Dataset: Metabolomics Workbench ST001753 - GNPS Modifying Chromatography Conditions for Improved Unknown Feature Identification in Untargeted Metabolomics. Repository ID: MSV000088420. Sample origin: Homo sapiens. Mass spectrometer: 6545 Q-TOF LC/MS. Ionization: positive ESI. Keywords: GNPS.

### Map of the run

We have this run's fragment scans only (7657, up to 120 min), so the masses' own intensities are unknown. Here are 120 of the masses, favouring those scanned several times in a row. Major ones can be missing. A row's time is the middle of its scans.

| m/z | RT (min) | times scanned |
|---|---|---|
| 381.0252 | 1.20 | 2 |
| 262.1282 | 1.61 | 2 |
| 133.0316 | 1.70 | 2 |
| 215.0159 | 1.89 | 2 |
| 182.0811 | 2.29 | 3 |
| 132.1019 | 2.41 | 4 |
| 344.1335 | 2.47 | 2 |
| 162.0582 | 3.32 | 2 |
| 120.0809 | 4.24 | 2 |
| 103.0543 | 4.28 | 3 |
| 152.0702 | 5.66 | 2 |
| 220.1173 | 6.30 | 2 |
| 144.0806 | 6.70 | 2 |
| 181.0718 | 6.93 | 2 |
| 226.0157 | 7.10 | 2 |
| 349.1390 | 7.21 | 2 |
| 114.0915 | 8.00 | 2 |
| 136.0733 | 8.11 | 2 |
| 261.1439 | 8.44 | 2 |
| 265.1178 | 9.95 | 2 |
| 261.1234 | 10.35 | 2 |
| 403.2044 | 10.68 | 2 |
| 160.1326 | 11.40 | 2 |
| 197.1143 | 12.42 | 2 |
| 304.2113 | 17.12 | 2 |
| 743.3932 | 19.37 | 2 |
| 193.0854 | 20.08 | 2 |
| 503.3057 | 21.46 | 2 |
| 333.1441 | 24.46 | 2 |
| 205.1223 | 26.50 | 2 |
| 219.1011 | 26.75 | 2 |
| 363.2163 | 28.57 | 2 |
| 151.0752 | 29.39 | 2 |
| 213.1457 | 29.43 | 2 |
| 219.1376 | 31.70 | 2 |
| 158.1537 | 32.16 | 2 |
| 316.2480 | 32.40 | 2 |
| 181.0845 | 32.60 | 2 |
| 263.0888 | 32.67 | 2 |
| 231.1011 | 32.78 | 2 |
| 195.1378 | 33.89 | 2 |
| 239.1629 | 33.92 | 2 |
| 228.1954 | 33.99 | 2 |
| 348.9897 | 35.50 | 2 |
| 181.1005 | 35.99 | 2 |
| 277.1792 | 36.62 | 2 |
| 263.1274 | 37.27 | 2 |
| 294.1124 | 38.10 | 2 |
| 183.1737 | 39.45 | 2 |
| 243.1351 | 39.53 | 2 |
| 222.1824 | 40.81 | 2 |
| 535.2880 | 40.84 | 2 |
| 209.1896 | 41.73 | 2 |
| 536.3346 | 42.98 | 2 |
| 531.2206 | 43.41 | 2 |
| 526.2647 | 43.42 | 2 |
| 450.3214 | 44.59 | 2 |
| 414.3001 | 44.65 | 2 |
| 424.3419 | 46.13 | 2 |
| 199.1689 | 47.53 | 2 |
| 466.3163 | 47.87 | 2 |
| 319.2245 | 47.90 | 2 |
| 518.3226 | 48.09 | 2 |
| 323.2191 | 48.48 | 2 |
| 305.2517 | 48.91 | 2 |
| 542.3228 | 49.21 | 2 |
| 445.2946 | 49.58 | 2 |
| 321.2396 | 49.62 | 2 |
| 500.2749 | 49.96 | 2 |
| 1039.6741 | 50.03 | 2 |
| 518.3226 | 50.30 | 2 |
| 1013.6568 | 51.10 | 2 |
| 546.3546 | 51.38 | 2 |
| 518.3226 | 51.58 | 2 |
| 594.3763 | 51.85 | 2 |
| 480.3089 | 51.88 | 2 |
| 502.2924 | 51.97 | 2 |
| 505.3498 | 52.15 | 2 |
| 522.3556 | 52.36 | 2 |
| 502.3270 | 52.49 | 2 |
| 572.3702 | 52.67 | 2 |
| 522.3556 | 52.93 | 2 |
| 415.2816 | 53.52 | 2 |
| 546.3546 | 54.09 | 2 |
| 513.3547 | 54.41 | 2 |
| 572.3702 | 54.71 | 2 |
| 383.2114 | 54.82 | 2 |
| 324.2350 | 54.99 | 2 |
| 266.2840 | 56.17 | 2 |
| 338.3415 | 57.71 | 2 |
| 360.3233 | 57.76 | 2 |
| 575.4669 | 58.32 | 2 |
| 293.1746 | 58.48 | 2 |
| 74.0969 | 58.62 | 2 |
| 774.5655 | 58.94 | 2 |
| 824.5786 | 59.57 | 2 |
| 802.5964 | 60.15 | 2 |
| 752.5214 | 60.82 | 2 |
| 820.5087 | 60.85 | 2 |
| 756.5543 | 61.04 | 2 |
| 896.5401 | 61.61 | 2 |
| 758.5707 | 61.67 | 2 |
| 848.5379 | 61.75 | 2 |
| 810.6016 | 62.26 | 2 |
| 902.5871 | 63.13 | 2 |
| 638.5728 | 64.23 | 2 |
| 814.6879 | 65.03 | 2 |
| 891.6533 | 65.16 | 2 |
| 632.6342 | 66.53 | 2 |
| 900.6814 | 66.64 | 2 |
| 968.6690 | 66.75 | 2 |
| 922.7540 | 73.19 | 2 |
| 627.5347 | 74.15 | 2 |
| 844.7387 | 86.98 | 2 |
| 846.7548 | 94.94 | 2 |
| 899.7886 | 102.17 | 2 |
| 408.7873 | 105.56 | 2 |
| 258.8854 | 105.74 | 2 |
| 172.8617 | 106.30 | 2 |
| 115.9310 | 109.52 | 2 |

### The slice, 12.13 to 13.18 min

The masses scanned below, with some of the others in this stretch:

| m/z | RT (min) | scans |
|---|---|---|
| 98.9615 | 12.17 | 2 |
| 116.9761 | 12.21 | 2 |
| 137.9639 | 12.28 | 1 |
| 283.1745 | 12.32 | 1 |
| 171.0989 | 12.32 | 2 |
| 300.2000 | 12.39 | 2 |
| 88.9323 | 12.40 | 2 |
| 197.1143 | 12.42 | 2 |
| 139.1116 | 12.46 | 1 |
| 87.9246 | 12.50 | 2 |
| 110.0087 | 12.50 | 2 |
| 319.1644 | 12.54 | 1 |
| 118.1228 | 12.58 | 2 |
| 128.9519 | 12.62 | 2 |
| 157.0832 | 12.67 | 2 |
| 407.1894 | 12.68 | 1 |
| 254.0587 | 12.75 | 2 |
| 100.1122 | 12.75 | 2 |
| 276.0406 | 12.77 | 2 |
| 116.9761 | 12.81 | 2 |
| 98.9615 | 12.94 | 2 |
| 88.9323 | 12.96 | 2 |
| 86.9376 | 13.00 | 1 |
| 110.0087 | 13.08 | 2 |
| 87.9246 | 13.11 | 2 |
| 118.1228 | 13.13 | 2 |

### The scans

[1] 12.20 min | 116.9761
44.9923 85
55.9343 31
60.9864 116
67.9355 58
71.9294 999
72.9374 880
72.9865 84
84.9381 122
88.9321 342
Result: Likely inorganic or metal-containing ion. Confidence 0.80.

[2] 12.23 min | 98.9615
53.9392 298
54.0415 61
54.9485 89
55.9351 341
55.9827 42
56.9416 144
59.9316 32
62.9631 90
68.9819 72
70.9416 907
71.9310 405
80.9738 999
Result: Likely inorganic or metal-containing ion. Confidence 0.80.

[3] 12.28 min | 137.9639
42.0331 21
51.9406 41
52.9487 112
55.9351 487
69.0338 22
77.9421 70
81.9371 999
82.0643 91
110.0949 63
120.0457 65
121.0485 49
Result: Likely inorganic or metal-containing ion. Confidence 0.80.

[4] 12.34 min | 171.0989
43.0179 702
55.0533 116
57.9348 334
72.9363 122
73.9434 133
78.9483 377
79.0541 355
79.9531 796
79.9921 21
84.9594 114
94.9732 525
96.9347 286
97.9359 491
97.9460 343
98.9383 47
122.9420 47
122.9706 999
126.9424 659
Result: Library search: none. No confident formula. Fragments with one fitting formula: 55.0533 C4H7+.

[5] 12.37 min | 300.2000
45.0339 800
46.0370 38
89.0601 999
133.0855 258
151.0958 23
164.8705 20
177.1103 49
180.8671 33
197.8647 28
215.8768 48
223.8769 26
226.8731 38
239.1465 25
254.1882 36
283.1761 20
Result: [M+NH4]+ of C12H26O7, probably Hexaethylene glycol, OCCOCCOCCOCCOCCOCCO. Confidence 0.90.
Fragment ions: 133.0855 C6H13O3+ from *CCOCCOCCO; 89.0601 C4H9O2+ from *CCOCCO; 45.0339 C2H5O+
Possible structures for C12H26O7 [M+NH4]+ (probability): Hexaethylene glycol, OCCOCCOCCOCCOCCOCCO, p=0.90; something else, p=0.10

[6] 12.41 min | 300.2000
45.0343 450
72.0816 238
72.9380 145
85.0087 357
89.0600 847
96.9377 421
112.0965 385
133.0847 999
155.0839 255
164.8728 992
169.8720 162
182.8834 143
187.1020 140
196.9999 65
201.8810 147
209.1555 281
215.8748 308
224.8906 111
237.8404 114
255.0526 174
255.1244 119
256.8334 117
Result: Ion formula probably C12H30NO7+. A better scan would help confirm this. Some main peaks are unassigned, so the spectrum may be mixed.

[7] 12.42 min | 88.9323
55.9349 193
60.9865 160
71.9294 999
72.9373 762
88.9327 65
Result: Likely inorganic or metal-containing ion. Confidence 0.80.

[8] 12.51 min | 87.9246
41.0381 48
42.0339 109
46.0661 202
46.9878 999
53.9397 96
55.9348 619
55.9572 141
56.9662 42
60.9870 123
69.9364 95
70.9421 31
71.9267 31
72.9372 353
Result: Likely inorganic or metal-containing ion. Confidence 0.80.

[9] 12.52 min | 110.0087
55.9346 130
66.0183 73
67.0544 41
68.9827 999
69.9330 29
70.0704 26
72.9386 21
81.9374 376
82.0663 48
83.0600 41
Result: Likely inorganic or metal-containing ion. Confidence 0.80.

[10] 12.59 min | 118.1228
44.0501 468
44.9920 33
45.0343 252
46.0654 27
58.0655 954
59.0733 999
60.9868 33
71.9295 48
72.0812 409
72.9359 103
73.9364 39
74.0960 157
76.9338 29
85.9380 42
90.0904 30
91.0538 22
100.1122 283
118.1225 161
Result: [M+H]+ of C6H15NO, probably N,N-Diethylethanolamine, CCN(CC)CCO. Confidence 0.80. Likely class: Organonitrogen compounds.
Fragment ions: 118.1225 precursor; 100.1122 C6H14N+ (H2O lost); 74.0960 C4H12N+ (C2H4O lost); 72.0812 C4H10N+ (C2H6O lost); 58.0655 C3H8N+ (C3H8O lost); 45.0343 C2H5O+ (C4H11N lost); 44.0501 C2H6N+ (C4H10O lost)
Possible structures for C6H15NO [M+H]+ (probability): N,N-Diethylethanolamine, CCN(CC)CCO, p=0.80; something else, p=0.20

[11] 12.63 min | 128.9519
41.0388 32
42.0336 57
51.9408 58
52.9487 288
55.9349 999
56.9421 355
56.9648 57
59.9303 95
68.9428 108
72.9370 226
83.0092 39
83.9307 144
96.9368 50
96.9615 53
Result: Likely inorganic or metal-containing ion. Confidence 0.80.

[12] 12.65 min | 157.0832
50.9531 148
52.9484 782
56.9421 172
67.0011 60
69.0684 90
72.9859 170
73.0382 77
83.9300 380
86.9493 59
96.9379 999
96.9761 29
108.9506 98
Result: Likely inorganic or metal-containing ion. Confidence 0.80.

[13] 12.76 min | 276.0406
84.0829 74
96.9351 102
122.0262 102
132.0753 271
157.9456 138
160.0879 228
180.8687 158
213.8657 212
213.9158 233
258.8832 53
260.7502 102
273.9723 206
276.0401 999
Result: Ion formula C10H11N3NaO3S+; adduct and structure open. Another ion of the same compound would help confirm this.

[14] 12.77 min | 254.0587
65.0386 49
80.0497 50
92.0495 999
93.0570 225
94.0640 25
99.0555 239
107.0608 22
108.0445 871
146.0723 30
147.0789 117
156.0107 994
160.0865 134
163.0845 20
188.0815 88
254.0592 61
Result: Ion C10H12N3O3S+, likely [M+H]+ of C10H11N3O3S; structure open. Confidence 0.99.
Fragment ions: 254.0592 precursor; 188.0815 C10H10N3O+ (H2O2S lost); 160.0865 C9H10N3+ (CH2O3S lost); 156.0107 C6H6NO2S+ (C4H6N2O lost); 147.0789 C8H9N3+•; 108.0445 C6H6NO+; 99.0555 C4H7N2O+; 93.0570 C6H7N+•; 92.0495 C6H6N+; 80.0497 C5H6N+; 65.0386 C5H5+

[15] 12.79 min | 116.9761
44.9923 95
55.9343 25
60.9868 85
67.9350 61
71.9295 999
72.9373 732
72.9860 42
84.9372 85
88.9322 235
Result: Likely inorganic or metal-containing ion. Confidence 0.80.

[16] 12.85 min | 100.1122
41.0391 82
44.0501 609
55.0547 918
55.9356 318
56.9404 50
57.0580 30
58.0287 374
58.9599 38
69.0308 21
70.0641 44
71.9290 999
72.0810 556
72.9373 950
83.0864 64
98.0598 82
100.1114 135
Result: Ion C6H14N+, likely [M+H]+ of C6H13N; structure open.

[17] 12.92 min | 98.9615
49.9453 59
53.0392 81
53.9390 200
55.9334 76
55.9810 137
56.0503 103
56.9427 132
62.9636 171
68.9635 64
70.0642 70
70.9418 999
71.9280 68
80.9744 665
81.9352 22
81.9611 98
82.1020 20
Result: Likely inorganic or metal-containing ion. Confidence 0.80.

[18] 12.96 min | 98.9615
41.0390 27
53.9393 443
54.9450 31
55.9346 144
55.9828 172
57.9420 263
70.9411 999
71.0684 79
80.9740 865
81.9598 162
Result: Likely inorganic or metal-containing ion. Confidence 0.80.

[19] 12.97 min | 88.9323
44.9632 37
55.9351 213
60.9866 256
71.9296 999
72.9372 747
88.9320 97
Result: Likely inorganic or metal-containing ion. Confidence 0.80.

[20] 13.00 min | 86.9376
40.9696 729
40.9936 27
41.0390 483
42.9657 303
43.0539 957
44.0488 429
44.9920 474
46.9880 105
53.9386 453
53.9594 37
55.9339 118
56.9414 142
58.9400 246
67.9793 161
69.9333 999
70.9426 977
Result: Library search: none. No confident formula.

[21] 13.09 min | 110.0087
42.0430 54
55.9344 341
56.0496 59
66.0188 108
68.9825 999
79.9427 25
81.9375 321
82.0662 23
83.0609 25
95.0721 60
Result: Likely inorganic or metal-containing ion. Confidence 0.80.

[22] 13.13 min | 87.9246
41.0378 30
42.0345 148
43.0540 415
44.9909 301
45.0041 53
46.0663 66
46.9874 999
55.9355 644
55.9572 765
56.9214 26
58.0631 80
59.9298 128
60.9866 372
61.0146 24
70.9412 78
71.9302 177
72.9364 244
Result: Likely inorganic or metal-containing ion. A better scan would help confirm this. Confidence 0.78.

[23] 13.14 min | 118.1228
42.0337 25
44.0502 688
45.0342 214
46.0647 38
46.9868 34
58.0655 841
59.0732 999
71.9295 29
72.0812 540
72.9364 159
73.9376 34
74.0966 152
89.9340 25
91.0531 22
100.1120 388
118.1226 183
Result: [M+H]+ of C6H15NO, probably N,N-Diethylethanolamine, CCN(CC)CCO. Confidence 0.80. Likely class: Organonitrogen compounds.
Fragment ions: 118.1226 precursor; 100.1120 C6H14N+ (H2O lost); 74.0966 C4H12N+ (C2H4O lost); 72.0812 C4H10N+ (C2H6O lost); 58.0655 C3H8N+ (C3H8O lost); 45.0342 C2H5O+ (C4H11N lost); 44.0502 C2H6N+ (C4H10O lost)
Possible structures for C6H15NO [M+H]+ (probability): N,N-Diethylethanolamine, CCN(CC)CCO, p=0.80; something else, p=0.20

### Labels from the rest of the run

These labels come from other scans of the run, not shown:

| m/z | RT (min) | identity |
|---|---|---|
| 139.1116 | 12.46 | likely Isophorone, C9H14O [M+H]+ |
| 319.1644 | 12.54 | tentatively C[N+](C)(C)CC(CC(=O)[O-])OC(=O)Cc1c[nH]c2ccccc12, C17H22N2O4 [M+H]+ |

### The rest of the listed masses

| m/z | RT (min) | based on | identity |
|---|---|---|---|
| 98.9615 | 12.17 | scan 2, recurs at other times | probably an inorganic or metal-containing ion (perhaps background, or a peak's tail) |
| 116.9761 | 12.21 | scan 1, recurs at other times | probably an inorganic or metal-containing ion (perhaps background, or a peak's tail) |
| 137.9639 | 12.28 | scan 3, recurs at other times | probably an inorganic or metal-containing ion (perhaps background, or a peak's tail) |
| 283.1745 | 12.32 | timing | probably [M+H]+ of the molecule that gives 300.2000 (likely Hexaethylene glycol), usually a lab contaminant |
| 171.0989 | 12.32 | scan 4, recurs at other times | unknown (perhaps background, or a peak's tail) |
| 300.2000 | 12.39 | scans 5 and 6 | likely Hexaethylene glycol, C12H26O7 [M+NH4]+, usually a lab contaminant |
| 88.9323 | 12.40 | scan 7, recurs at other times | probably an inorganic or metal-containing ion (perhaps background, or a peak's tail) |
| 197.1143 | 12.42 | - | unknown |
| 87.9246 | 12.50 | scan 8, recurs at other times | probably an inorganic or metal-containing ion (perhaps background, or a peak's tail) |
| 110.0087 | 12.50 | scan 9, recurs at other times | probably an inorganic or metal-containing ion (perhaps background, or a peak's tail) |
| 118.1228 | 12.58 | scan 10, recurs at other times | likely N,N-Diethylethanolamine, C6H15NO [M+H]+, usually a lab contaminant (perhaps background, or a peak's tail) |
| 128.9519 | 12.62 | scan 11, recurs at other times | probably an inorganic or metal-containing ion (perhaps background, or a peak's tail) |
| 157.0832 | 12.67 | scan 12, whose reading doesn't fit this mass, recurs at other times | unknown (perhaps background, or a peak's tail) |
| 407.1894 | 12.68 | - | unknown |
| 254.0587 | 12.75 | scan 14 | probably C10H11N3O3S [M+H]+ |
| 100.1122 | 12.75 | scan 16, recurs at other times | probably C6H13N [M+H]+ (perhaps background, or a peak's tail) |
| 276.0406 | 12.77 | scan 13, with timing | probably [M+Na]+ of the molecule that gives 254.0587 (C10H11N3O3S) |
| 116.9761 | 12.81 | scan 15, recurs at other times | probably an inorganic or metal-containing ion (perhaps background, or a peak's tail) |
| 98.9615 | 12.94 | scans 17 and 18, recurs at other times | probably an inorganic or metal-containing ion (perhaps background, or a peak's tail) |
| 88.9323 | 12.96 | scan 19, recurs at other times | probably an inorganic or metal-containing ion (perhaps background, or a peak's tail) |
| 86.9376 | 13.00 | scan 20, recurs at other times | unknown (perhaps background, or a peak's tail) |
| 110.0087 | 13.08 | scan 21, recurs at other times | probably an inorganic or metal-containing ion (perhaps background, or a peak's tail) |
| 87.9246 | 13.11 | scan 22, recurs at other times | probably an inorganic or metal-containing ion (perhaps background, or a peak's tail) |
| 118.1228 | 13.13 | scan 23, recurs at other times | likely N,N-Diethylethanolamine, C6H15NO [M+H]+, usually a lab contaminant (perhaps background, or a peak's tail) |

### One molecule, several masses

- At 12.39 min, 2 masses probably come from one molecule, likely Hexaethylene glycol (C12H26O7), usually a lab contaminant: 300.2000 [M+NH4]+ and 283.1745 [M+H]+.
- At 12.75 min, 2 masses probably come from one molecule, C10H11N3O3S: 254.0587 [M+H]+ and 276.0406 [M+Na]+.